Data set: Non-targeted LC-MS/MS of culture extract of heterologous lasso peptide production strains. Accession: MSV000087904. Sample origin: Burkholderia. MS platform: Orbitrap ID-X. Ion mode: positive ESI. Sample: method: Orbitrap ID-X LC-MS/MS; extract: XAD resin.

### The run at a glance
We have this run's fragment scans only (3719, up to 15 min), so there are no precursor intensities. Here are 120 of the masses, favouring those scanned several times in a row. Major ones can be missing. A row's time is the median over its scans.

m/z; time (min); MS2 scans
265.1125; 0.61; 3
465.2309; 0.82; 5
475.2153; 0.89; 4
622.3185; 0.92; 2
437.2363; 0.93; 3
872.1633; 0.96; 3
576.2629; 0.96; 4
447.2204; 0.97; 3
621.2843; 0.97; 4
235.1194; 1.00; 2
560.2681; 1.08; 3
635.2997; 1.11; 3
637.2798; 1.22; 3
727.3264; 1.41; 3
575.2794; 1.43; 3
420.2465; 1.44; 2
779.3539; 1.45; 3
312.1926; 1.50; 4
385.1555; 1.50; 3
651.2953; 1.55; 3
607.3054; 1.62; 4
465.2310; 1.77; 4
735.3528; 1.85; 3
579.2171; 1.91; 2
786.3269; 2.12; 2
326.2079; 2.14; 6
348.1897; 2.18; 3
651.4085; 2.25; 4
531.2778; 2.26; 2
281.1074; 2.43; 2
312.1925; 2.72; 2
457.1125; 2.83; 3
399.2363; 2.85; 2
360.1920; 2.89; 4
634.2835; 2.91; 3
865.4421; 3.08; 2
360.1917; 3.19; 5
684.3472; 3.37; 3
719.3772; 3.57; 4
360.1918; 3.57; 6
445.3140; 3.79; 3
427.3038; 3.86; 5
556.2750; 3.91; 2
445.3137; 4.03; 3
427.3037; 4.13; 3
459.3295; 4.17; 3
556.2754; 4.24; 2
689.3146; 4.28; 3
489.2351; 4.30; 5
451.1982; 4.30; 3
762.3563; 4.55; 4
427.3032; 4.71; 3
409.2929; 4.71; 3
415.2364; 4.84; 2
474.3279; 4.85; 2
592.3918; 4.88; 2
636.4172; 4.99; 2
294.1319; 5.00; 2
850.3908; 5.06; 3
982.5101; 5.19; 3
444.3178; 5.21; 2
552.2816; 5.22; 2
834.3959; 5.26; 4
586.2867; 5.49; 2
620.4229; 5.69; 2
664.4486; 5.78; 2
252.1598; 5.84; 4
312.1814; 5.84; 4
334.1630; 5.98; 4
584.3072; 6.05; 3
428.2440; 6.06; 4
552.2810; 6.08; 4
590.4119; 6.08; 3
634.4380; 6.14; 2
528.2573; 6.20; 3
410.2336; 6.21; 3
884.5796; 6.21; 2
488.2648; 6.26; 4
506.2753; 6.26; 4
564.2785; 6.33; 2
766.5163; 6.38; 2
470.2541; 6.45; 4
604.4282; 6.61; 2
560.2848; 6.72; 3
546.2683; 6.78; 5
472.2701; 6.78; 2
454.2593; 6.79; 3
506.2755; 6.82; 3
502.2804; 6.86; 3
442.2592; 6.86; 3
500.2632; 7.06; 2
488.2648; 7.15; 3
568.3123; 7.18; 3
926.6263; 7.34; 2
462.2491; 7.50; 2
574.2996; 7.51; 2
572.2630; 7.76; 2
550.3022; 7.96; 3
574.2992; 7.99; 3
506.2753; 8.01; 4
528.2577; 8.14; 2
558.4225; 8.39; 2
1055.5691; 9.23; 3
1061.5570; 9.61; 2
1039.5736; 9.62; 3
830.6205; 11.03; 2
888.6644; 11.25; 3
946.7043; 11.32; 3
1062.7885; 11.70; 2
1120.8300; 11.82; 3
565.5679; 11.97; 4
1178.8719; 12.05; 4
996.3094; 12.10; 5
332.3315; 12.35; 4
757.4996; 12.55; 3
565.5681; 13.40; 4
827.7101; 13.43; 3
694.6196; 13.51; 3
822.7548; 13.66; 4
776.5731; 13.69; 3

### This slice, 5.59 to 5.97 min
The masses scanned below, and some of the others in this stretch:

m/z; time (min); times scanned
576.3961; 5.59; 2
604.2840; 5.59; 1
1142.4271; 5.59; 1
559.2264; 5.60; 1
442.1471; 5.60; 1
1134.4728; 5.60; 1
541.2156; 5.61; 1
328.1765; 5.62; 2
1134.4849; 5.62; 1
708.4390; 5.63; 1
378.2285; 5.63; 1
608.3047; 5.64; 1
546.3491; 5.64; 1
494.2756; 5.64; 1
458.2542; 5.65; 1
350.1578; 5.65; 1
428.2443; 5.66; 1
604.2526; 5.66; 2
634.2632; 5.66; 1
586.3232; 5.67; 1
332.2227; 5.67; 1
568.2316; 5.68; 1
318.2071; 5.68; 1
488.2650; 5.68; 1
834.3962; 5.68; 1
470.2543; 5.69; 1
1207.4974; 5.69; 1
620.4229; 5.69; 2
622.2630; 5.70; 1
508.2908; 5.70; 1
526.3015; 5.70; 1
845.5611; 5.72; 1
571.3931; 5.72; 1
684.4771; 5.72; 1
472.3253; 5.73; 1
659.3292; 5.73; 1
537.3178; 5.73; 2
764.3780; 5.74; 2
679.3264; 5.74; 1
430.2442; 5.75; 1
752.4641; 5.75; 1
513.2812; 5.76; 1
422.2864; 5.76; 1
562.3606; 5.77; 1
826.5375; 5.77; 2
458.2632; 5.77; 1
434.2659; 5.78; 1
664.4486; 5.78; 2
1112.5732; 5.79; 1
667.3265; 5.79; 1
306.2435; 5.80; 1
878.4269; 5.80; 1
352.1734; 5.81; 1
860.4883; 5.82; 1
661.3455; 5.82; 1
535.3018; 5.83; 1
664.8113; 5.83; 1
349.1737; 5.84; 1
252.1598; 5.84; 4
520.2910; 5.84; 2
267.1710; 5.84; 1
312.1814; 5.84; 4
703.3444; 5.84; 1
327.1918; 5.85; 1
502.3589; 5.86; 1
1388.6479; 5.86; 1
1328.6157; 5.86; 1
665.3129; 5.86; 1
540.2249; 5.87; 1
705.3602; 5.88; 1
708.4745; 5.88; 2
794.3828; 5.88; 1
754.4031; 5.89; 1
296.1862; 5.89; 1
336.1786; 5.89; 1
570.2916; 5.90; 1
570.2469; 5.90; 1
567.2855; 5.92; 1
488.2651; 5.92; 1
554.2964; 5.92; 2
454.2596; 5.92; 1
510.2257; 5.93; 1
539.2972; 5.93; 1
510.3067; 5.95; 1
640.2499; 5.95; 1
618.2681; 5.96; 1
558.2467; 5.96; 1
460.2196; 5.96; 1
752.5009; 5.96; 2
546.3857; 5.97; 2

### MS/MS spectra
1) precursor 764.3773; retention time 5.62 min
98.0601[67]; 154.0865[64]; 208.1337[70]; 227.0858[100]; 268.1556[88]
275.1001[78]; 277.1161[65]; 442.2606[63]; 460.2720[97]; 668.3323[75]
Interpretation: Low-mass fragments fit 154.0865 C8H12NO2+, 98.0601 C5H8NO+. No formula scored well. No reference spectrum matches.

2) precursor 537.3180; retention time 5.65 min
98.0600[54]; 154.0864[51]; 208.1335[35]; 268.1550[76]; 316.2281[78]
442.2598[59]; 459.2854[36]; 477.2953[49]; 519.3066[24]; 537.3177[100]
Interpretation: Ion C28H45N2O8+, likely [M+H]+ of C28H44N2O8; structure open. Confidence 0.86.
Peaks: 537.3177 C28H45N2O8+ precursor; 519.3066 C28H43N2O7+; 477.2953 C26H41N2O6+; 459.2854 C26H39N2O5+; 442.2598 C26H36NO5+; 316.2281 C20H30NO2+; 268.1550 C14H22NO4+; 208.1335 C12H18NO2+; 154.0864 C8H12NO2+; 98.0600 C5H8NO+

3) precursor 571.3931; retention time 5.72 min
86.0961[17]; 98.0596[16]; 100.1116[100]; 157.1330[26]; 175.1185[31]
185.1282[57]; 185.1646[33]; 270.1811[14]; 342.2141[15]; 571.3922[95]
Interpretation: Low-mass fragments fit 100.1116 C6H14N+, 86.0961 C5H12N+. Often a marker: 86.0961 (leucine or isoleucine immonium); isomers are possible. No formula scored well. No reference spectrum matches.

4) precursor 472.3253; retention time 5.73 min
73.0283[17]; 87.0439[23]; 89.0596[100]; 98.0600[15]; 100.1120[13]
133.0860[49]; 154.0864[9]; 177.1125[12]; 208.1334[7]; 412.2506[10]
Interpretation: Low-mass fragments fit 154.0864 C8H12NO2+, 100.1120 C6H14N+, 98.0600 C5H8NO+, 89.0596 C4H9O2+, 87.0439 C4H7O2+, 73.0283 C3H5O2+. Often a marker: 89.0596 (polyethylene glycol unit); isomers are possible. Ranked ion formulas (unconfirmed): C23H47NNaO7+ 0.09. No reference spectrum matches.

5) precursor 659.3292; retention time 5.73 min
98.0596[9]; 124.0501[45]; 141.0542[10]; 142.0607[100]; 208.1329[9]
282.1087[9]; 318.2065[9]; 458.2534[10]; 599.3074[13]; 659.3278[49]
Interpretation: Mass differences fit C2H4O2 to 599.3074. Low-mass fragments fit 142.0607 C5H8N3O2+, 124.0501 C5H6N3O+. No formula scored well. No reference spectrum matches.

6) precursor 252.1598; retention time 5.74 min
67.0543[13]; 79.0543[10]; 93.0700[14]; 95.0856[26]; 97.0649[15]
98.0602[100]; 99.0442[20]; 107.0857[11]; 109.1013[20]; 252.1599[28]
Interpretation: The ion is C14H22NO3+. Confidence 0.99.
Peaks: 252.1599 C14H22NO3+ precursor; 109.1013 C8H13+; 107.0857 C8H11+; 99.0442 C5H7O2+; 98.0602 C5H8NO+; 97.0649 C6H9O+; 95.0856 C7H11+; 93.0700 C7H9+; 79.0543 C6H7+; 67.0543 C5H7+

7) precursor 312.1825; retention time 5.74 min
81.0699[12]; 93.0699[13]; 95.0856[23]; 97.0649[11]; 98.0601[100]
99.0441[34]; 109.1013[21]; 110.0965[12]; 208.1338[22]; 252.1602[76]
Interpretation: Ion C16H26NO5+, likely [M+H]+ of C16H25NO5; structure open. Confidence 0.83.
Peaks: 252.1602 C14H22NO3+; 208.1338 C12H18NO2+; 110.0965 C7H12N+; 109.1013 C8H13+; 99.0441 C5H7O2+; 98.0601 C5H8NO+; 97.0649 C6H9O+; 95.0856 C7H11+; 93.0699 C7H9+; 81.0699 C6H9+
Candidates for C16H25NO5 [M+H]+, with the chance of each: CC(=O)OC(C)C=CC(=O)NC1CC(C)C(CC=O)OC1C (in silico) (14%); something else (86%)

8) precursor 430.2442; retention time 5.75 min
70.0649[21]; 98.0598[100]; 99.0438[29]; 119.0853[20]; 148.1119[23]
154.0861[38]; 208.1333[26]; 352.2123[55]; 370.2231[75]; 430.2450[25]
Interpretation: Best ion formula, uncertain: C21H36NO8+. Confidence 0.83.
Peaks: 430.2450 C21H36NO8+ precursor; 370.2231 C19H32NO6+; 352.2123 C19H30NO5+; 208.1333 C12H18NO2+; 154.0861 C8H12NO2+; 148.1119 C10H14N+; 119.0853 C9H11+; 99.0438 C5H7O2+; 98.0598 C5H8NO+; 70.0649 C4H8N+

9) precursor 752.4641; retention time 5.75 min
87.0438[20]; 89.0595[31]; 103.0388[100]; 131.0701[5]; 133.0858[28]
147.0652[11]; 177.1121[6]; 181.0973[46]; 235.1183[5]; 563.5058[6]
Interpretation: Ion C33H70NO17+, likely [M+NH4]+ of C33H66O17; structure open. Confidence 0.97.
Peaks: 235.1183 C10H19O6+; 177.1121 C8H17O4+; 147.0652 C6H11O4+; 131.0701 C6H11O3+; 103.0388 C4H7O3+; 89.0595 C4H9O2+; 87.0438 C4H7O2+

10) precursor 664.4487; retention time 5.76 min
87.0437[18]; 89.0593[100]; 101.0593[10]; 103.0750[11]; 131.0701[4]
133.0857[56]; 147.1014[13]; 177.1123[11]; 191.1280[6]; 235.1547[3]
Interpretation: Ion C30H66NO14+, likely [M+NH4]+ of C30H62O14; structure open. Confidence 0.97.
Peaks: 191.1280 C9H19O4+; 177.1123 C8H17O4+; 147.1014 C7H15O3+; 131.0701 C6H11O3+; 103.0750 C5H11O2+; 101.0593 C5H9O2+; 89.0593 C4H9O2+; 87.0437 C4H7O2+

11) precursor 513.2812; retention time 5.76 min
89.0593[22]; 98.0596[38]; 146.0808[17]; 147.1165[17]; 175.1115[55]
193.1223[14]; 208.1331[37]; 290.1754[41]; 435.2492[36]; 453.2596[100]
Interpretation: Ion C25H41N2O9+, likely [M+H]+ of C25H40N2O9; structure open. Confidence 0.86.
Peaks: 453.2596 C23H37N2O7+; 435.2492 C23H35N2O6+; 290.1754 C17H24NO3+; 208.1331 C12H18NO2+; 193.1223 C12H17O2+; 175.1115 C12H15O+; 147.1165 C11H15+; 146.0808 C6H12NO3+; 98.0596 C5H8NO+; 89.0593 C4H9O2+

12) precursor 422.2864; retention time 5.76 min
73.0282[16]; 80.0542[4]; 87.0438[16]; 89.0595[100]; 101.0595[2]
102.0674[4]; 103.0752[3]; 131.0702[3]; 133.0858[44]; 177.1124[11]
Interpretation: Low-mass fragments fit 89.0595 C4H9O2+, 87.0438 C4H7O2+, 73.0282 C3H5O2+. Often a marker: 89.0595 (polyethylene glycol unit); isomers are possible. No formula scored well. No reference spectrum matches.

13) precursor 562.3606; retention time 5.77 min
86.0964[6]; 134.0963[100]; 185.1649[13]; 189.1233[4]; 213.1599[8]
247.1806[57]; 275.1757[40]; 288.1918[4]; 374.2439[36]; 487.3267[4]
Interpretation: Ion C29H48N5O6+, likely [M+H]+ of C29H47N5O6; structure open. Confidence 0.96.
Peaks: 487.3267 C27H43N4O4+; 374.2439 C21H32N3O3+; 275.1757 C16H23N2O2+; 247.1806 C15H23N2O+; 213.1599 C11H21N2O2+; 189.1233 C8H17N2O3+; 185.1649 C10H21N2O+; 134.0963 C9H12N+; 86.0964 C5H12N+

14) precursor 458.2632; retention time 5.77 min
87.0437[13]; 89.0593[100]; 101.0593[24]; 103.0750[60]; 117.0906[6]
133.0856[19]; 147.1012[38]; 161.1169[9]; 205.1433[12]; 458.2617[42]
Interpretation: Best ion formula, uncertain: C23H37N3NaO5+. This ion alone may not settle the call. Confidence 0.69.
Peaks: 458.2617 C23H37N3NaO5+ precursor; 205.1433 C10H21O4+; 161.1169 C8H17O3+; 147.1012 C7H15O3+; 117.0906 C6H13O2+; 103.0750 C5H11O2+; 101.0593 C5H9O2+; 87.0437 C4H7O2+

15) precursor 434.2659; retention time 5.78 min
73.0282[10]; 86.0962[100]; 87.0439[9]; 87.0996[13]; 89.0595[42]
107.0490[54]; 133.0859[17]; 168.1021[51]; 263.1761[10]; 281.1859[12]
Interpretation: Ion C23H36N3O5+, likely [M+H]+ of C23H35N3O5; structure open. Confidence 0.73.
Peaks: 281.1859 C15H25N2O3+; 263.1761 C15H23N2O2+; 168.1021 C9H14NO2+; 107.0490 C7H7O+; 87.0439 C4H7O2+; 86.0962 C5H12N+; 73.0282 C3H5O2+

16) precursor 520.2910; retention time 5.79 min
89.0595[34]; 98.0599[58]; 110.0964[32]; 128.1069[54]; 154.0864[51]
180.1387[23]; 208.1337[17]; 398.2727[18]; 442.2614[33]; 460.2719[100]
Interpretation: The ion is C28H42NO8+. Confidence 1.00.
Peaks: 208.1337 C12H18NO2+; 180.1387 C11H18NO+; 154.0864 C8H12NO2+; 128.1069 C7H14NO+; 110.0964 C7H12N+; 98.0599 C5H8NO+

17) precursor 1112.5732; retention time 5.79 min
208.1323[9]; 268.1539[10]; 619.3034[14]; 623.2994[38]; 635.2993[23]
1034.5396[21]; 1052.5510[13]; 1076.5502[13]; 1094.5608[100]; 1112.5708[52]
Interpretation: Mass differences fit H2O to 1094.5608, 2 H2O to 1076.5502, C2H4O2 to 1052.5510. No formula scored well. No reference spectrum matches.

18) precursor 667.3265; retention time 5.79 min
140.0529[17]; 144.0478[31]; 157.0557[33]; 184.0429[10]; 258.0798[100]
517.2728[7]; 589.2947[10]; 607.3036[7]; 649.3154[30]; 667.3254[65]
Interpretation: Mass differences fit H2O to 649.3154. Ranked ion formulas (unconfirmed): C33H51N2O10S+ 0.11. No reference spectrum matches.

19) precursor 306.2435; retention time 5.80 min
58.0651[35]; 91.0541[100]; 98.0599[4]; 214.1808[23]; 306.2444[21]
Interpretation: The ion is C19H32NO2+. Confidence 1.00.
Peaks: 306.2444 C19H32NO2+ precursor; 214.1808 C12H24NO2+; 91.0541 C7H7+; 58.0651 C3H8N+

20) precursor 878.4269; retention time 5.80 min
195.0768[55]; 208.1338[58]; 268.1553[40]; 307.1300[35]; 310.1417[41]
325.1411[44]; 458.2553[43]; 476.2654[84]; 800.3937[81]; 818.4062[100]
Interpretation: Mass differences fit C2H4O2 to 818.4062. No formula scored well. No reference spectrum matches.

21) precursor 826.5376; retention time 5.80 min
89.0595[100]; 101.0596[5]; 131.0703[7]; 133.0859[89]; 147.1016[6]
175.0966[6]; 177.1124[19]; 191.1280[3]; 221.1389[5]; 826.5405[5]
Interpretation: Ion C37H80NO18+, likely [M+NH4]+ of C37H76O18; structure open. Confidence 0.76.
Peaks: 826.5405 C37H80NO18+ precursor; 221.1389 C10H21O5+; 177.1124 C8H17O4+; 175.0966 C8H15O4+; 147.1016 C7H15O3+; 131.0703 C6H11O3+; 101.0596 C5H9O2+; 89.0595 C4H9O2+

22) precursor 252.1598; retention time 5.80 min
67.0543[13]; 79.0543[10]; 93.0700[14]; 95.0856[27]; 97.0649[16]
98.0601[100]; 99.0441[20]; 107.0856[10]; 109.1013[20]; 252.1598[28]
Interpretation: The ion is C14H22NO3+. Confidence 0.99.
Peaks: 252.1598 C14H22NO3+ precursor; 109.1013 C8H13+; 107.0856 C8H11+; 99.0441 C5H7O2+; 98.0601 C5H8NO+; 97.0649 C6H9O+; 95.0856 C7H11+; 93.0700 C7H9+; 79.0543 C6H7+; 67.0543 C5H7+

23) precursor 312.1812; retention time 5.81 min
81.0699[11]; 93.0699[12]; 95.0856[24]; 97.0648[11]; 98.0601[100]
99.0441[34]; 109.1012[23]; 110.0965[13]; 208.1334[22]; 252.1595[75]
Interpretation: Ion C16H26NO5+, likely [M+H]+ of C16H25NO5; structure open. Confidence 0.83.
Peaks: 252.1595 C14H22NO3+; 208.1334 C12H18NO2+; 110.0965 C7H12N+; 109.1012 C8H13+; 99.0441 C5H7O2+; 98.0601 C5H8NO+; 97.0648 C6H9O+; 95.0856 C7H11+; 93.0699 C7H9+; 81.0699 C6H9+
Candidates for C16H25NO5 [M+H]+, with the chance of each: CC(=O)OC(C)C=CC(=O)NC1CC(C)C(CC=O)OC1C (in silico) (14%); something else (86%)

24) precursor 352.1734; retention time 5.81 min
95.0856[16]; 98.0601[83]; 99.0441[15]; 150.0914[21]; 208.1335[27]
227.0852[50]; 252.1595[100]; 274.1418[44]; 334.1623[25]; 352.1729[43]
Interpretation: Best ion formula, uncertain: C16H27NNaO6+. This ion alone may not settle the call. Confidence 0.90.
Peaks: 352.1729 C16H27NNaO6+ precursor; 334.1623 C16H25NNaO5+; 274.1418 C14H21NNaO3+; 252.1595 C14H22NO3+; 208.1335 C12H18NO2+; 150.0914 C9H12NO+; 99.0441 C5H7O2+; 98.0601 C5H8NO+; 95.0856 C7H11+

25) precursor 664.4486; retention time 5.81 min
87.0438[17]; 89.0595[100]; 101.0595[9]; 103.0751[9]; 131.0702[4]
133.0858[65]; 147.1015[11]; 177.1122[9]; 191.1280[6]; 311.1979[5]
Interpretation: Ion C30H66NO14+, likely [M+NH4]+ of C30H62O14; structure open. Confidence 0.96.
Peaks: 191.1280 C9H19O4+; 177.1122 C8H17O4+; 147.1015 C7H15O3+; 103.0751 C5H11O2+; 101.0595 C5H9O2+; 89.0595 C4H9O2+; 87.0438 C4H7O2+

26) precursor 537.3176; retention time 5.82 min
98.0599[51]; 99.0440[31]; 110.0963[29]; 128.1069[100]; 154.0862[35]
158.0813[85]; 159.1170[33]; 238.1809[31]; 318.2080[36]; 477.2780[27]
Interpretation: Best ion formula, uncertain: C28H45N2O8+. This scan alone may not settle the call. Confidence 0.82.
Peaks: 238.1809 C14H24NO2+; 159.1170 C12H15+; 158.0813 C7H12NO3+; 154.0862 C8H12NO2+; 128.1069 C7H14NO+; 110.0963 C7H12N+; 99.0440 C5H7O2+; 98.0599 C5H8NO+

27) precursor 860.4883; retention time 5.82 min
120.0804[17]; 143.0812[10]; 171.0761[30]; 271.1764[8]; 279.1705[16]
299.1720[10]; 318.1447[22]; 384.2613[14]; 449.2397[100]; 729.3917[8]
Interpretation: Low-mass fragments fit 171.0761 C7H11N2O3+, 143.0812 C6H11N2O2+, 120.0804 C8H10N+. Often a marker: 120.0804 (phenylalanine immonium); isomers are possible. No formula scored well. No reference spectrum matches.

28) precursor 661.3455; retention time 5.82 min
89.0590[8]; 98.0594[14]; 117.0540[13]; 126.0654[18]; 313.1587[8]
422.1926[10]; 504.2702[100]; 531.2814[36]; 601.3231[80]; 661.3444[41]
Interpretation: Mass differences fit C2H4O2 to 601.3231. Low-mass fragments fit 117.0540 C5H9O3+. No formula scored well. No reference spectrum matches.

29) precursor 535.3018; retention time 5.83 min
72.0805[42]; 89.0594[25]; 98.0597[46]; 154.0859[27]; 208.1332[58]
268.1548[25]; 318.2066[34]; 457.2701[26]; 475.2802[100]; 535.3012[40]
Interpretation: Tentatively CC(=O)OC(C)C=CC(=O)NC1CC(C)C(CC=C(C)C=CC2OC(CC(N)=O)CC3(CO3)C2O)OC1C or a related isomer (C28H42N2O8, [M+H]+). Confidence 0.51.
Peaks: 535.3012 C28H43N2O8+ precursor; 475.2802 C26H39N2O6+; 457.2701 C26H37N2O5+; 318.2066 C19H28NO3+; 268.1548 C14H22NO4+; 208.1332 C12H18NO2+; 154.0859 C8H12NO2+; 98.0597 C5H8NO+; 72.0805 C4H10N+
Candidates for C28H42N2O8 [M+H]+, with the chance of each: CC(=O)OC(C)C=CC(=O)NC1CC(C)C(CC=C(C)C=CC2OC(CC(N)=O)CC3(CO3)C2O)OC1C (16%); CC(=O)OC(C)C=CC(=O)NC1CC(C)C(CC=C(C)C=CC2CC3(CO3)CC(CC(=O)NO)O2)OC1C (5%); something else (79%)

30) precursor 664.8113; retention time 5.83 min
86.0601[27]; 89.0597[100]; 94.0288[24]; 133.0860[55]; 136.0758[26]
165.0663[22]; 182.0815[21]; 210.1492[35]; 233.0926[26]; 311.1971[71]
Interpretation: Low-mass fragments fit 136.0758 C8H10NO+, 94.0288 C5H4NO+, 89.0597 C4H9O2+, 86.0601 C4H8NO+. Often a marker: 136.0758 (tyrosine immonium), 89.0597 (polyethylene glycol unit); isomers are possible. No formula scored well. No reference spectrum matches.

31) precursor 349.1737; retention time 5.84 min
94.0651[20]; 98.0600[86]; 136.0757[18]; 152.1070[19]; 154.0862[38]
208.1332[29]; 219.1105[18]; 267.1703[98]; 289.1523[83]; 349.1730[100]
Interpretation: Mass differences fit C2H4O2 to 289.1523. Low-mass fragments fit 154.0862 C8H12NO2+, 152.1070 C9H14NO+, 136.0757 C8H10NO+, 98.0600 C5H8NO+, 94.0651 C6H8N+. Often a marker: 136.0757 (tyrosine immonium); isomers are possible. No formula scored well. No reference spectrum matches.

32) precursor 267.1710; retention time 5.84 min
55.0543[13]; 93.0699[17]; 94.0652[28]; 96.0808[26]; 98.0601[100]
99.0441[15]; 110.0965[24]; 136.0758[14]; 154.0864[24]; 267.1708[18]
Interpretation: Ranked ion formulas (unconfirmed): C14H23N2O3+ 0.72. Under C14H23N2O3+: assigned product ions: 154.0864 C8H12NO2+, 136.0758 C8H10NO+, 110.0965 C7H12N+, 99.0441 C5H7O2+, 98.0601 C5H8NO+, 96.0808 C6H10N+, 94.0652 C6H8N+, 93.0699 C7H9+, 55.0543 C4H7+. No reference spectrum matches.

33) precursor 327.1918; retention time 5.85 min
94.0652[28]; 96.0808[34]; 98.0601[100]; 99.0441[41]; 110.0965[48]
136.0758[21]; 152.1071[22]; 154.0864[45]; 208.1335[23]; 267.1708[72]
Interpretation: Best formula C16H26N2O5 as [M+H]+; not identified further.
Peaks: 267.1708 C14H23N2O3+; 208.1335 C12H18NO2+; 154.0864 C8H12NO2+; 152.1071 C9H14NO+; 136.0758 C8H10NO+; 110.0965 C7H12N+; 99.0441 C5H7O2+; 98.0601 C5H8NO+; 96.0808 C6H10N+; 94.0652 C6H8N+

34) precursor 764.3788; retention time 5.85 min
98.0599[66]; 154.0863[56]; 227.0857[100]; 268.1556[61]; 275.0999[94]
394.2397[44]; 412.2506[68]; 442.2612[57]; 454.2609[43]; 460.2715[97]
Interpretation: Low-mass fragments fit 154.0863 C8H12NO2+, 98.0599 C5H8NO+. No formula scored well. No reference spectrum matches.

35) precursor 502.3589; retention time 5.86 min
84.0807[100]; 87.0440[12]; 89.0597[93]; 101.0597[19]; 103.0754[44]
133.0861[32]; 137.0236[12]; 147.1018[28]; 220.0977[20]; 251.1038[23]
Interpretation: The ion is C23H52NO10+. This scan alone may not settle the call. Confidence 0.97.
Peaks: 220.0977 C12H14NO3+; 147.1018 C7H15O3+; 137.0236 C7H5O3+; 103.0754 C5H11O2+; 101.0597 C5H9O2+; 89.0597 C4H9O2+; 87.0440 C4H7O2+

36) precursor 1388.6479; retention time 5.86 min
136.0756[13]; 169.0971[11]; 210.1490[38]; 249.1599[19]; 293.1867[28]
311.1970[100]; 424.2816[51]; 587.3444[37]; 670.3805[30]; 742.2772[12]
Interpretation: Low-mass fragments fit 169.0971 C8H13N2O2+, 136.0756 C8H10NO+. No formula scored well. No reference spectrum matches.

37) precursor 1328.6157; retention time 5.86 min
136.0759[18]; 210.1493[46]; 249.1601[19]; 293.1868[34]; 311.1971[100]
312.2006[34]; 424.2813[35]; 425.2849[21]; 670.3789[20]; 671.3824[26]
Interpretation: Low-mass fragments fit 136.0759 C8H10NO+. Often a marker: 136.0759 (tyrosine immonium); isomers are possible. No formula scored well. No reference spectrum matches.

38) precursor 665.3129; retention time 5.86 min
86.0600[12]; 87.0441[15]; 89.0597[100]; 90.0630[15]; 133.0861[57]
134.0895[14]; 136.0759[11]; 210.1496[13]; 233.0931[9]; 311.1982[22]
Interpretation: Low-mass fragments fit 136.0759 C8H10NO+, 89.0597 C4H9O2+, 87.0441 C4H7O2+, 86.0600 C4H8NO+. Often a marker: 89.0597 (polyethylene glycol unit); isomers are possible. No formula scored well. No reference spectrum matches.

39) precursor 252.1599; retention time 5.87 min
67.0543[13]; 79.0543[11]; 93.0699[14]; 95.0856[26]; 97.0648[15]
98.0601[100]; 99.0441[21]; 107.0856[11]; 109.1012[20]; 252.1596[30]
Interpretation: The ion is C14H22NO3+. May be an in-source fragment. Confidence 0.99.
Peaks: 252.1596 C14H22NO3+ precursor; 109.1012 C8H13+; 107.0856 C8H11+; 99.0441 C5H7O2+; 98.0601 C5H8NO+; 97.0648 C6H9O+; 95.0856 C7H11+; 93.0699 C7H9+; 79.0543 C6H7+; 67.0543 C5H7+

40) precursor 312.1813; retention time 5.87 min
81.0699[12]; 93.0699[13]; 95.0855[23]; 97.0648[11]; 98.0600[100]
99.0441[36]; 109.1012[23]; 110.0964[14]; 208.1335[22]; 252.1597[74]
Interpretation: Ion C16H26NO5+, likely [M+H]+ of C16H25NO5; structure open. Confidence 0.83.
Peaks: 252.1597 C14H22NO3+; 208.1335 C12H18NO2+; 110.0964 C7H12N+; 109.1012 C8H13+; 99.0441 C5H7O2+; 98.0600 C5H8NO+; 97.0648 C6H9O+; 95.0855 C7H11+; 93.0699 C7H9+; 81.0699 C6H9+
Candidates for C16H25NO5 [M+H]+, with the chance of each: CC(=O)OC(C)C=CC(=O)NC1CC(C)C(CC=O)OC1C (in silico) (14%); something else (86%)

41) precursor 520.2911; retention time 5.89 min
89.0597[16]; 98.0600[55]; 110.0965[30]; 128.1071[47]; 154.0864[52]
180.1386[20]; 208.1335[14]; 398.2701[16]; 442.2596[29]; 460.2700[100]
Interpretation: Ion C28H42NO8+, likely [M+H]+ of C28H41NO8; structure open. Confidence 0.86.
Peaks: 460.2700 C26H38NO6+; 442.2596 C26H36NO5+; 398.2701 C25H36NO3+; 208.1335 C12H18NO2+; 180.1386 C11H18NO+; 154.0864 C8H12NO2+; 128.1071 C7H14NO+; 110.0965 C7H12N+; 98.0600 C5H8NO+
Candidates, with the chance of each: Thailanstatin D, CC(=O)OC(C)C=CC(=O)NC1CC(C)C(CC=C(C)C=CC2CC3(CO3)CC(CC(=O)O)O2)OC1C as [M+H]+ (20%); CC(=O)OC(C)C=CC(=O)NC1CC(C)C(CC=C(C)C=CC2OC(CC(=O)O)CC(CO)C2O)OC1C as [M+H-H2O]+ (4%); CC(=O)OC(C)C=CC(=O)NC1CC(C)C(CC=C(C)C=CC2OC(CC=O)CC3(CO3)C2O)OC1C as [M+H]+ (4%); something else (72%)

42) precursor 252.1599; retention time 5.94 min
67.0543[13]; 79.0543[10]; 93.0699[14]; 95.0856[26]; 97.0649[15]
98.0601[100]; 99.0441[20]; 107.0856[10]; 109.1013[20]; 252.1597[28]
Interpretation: The ion is C14H22NO3+. May be an in-source fragment. Confidence 0.99.
Peaks: 252.1597 C14H22NO3+ precursor; 109.1013 C8H13+; 107.0856 C8H11+; 99.0441 C5H7O2+; 98.0601 C5H8NO+; 97.0649 C6H9O+; 95.0856 C7H11+; 93.0699 C7H9+; 79.0543 C6H7+; 67.0543 C5H7+

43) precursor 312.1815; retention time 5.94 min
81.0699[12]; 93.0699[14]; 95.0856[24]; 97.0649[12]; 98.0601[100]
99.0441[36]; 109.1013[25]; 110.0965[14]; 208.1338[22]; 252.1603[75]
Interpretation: Ion C16H26NO5+, likely [M+H]+ of C16H25NO5; structure open. Confidence 0.83.
Peaks: 252.1603 C14H22NO3+; 208.1338 C12H18NO2+; 110.0965 C7H12N+; 109.1013 C8H13+; 99.0441 C5H7O2+; 98.0601 C5H8NO+; 97.0649 C6H9O+; 95.0856 C7H11+; 93.0699 C7H9+; 81.0699 C6H9+
Candidates for C16H25NO5 [M+H]+, with the chance of each: CC(=O)OC(C)C=CC(=O)NC1CC(C)C(CC=O)OC1C (in silico) (14%); something else (86%)

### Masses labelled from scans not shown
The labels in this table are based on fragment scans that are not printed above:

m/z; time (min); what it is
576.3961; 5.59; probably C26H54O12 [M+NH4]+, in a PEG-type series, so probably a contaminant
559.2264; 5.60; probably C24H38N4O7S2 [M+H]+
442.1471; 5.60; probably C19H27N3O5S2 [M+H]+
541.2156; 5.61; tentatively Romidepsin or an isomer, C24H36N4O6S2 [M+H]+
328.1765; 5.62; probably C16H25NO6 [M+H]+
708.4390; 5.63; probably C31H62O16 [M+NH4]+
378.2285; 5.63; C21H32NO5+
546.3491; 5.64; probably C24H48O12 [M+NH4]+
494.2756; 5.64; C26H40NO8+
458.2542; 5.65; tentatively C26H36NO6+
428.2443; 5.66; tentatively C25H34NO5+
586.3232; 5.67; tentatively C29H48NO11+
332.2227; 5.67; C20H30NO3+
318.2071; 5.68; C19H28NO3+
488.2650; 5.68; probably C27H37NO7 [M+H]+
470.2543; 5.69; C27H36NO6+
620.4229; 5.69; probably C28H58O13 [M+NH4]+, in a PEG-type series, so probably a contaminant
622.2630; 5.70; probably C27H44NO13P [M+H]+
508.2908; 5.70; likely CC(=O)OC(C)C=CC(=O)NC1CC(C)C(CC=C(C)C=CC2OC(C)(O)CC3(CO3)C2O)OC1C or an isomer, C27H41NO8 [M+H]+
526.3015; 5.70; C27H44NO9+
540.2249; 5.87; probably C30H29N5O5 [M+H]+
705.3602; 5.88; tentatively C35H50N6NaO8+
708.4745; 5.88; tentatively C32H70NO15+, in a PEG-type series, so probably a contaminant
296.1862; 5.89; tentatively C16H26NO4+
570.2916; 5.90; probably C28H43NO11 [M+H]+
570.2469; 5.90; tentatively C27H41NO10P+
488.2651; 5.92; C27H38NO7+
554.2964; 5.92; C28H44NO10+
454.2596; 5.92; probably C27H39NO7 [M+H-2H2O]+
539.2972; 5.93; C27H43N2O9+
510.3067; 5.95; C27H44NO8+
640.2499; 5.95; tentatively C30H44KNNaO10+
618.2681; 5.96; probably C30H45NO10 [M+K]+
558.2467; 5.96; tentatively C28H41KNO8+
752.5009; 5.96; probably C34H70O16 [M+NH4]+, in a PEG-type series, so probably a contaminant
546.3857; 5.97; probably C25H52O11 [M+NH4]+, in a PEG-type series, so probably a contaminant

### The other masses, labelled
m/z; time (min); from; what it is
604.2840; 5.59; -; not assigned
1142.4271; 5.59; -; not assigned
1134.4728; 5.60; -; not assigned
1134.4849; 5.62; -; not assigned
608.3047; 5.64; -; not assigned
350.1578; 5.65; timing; probably [M+Na]+ of the molecule that gives 328.1765 (C16H25NO6)
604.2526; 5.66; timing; probably [M+H-H2O]+ of the molecule that gives 622.2630 (C27H44NO13P)
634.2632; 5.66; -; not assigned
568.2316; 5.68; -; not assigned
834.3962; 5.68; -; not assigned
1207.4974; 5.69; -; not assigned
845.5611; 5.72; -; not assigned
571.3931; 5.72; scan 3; not assigned
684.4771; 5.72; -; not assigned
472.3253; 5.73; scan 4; not assigned
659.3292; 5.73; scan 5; not assigned
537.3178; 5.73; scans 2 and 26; probably C28H44N2O8 [M+H]+
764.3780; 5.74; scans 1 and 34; not assigned
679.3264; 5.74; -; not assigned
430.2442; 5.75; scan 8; tentatively C21H36NO8+
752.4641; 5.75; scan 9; probably C33H66O17 [M+NH4]+
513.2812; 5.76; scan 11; probably C25H40N2O9 [M+H]+
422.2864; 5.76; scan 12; not assigned
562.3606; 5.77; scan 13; probably C29H47N5O6 [M+H]+
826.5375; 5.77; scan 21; probably C37H76O18 [M+NH4]+
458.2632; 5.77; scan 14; tentatively C23H37N3NaO5+
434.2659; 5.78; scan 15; probably C23H35N3O5 [M+H]+
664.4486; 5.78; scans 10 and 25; probably C30H62O14 [M+NH4]+, in a PEG-type series, so probably a contaminant
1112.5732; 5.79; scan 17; not assigned
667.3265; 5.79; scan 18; not assigned
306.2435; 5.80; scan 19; C19H32NO2+
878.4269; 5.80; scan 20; not assigned
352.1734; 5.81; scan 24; tentatively C16H27NNaO6+
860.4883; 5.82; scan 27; not assigned
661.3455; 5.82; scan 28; not assigned
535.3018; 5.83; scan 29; tentatively CC(=O)OC(C)C=CC(=O)NC1CC(C)C(CC=C(C)C=CC2OC(CC(N)=O)CC3(CO3)C2O)OC1C or an isomer, C28H42N2O8 [M+H]+
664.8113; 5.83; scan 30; not assigned
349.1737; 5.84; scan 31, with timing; probably [M+Na]+ of the molecule that gives 327.1918 (C16H26N2O5)
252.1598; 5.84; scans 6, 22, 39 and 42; C14H22NO3+
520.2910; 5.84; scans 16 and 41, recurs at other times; probably C28H41NO8 [M+H]+ (perhaps background, or a peak's tail)
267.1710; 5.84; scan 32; not assigned
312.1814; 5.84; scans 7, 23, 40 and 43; probably C16H25NO5 [M+H]+
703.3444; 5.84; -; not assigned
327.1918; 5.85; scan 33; probably C16H26N2O5 [M+H]+
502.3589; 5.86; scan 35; probably C23H52NO10+
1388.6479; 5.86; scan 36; not assigned
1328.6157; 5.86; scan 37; not assigned
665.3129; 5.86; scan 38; not assigned
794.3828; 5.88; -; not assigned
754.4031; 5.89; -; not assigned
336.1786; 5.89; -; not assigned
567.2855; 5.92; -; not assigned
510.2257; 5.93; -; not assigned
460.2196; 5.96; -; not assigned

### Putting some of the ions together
- At 5.62 min, 2 masses probably come from one molecule, C16H25NO6: 328.1765 [M+H]+ and 350.1578 [M+Na]+.
- At 5.70 min, 2 masses probably come from one molecule, C27H44NO13P: 622.2630 [M+H]+ and 604.2526 [M+H-H2O]+.
- At 5.85 min, 2 masses probably come from one molecule, C16H26N2O5: 327.1918 [M+H]+ and 349.1737 [M+Na]+.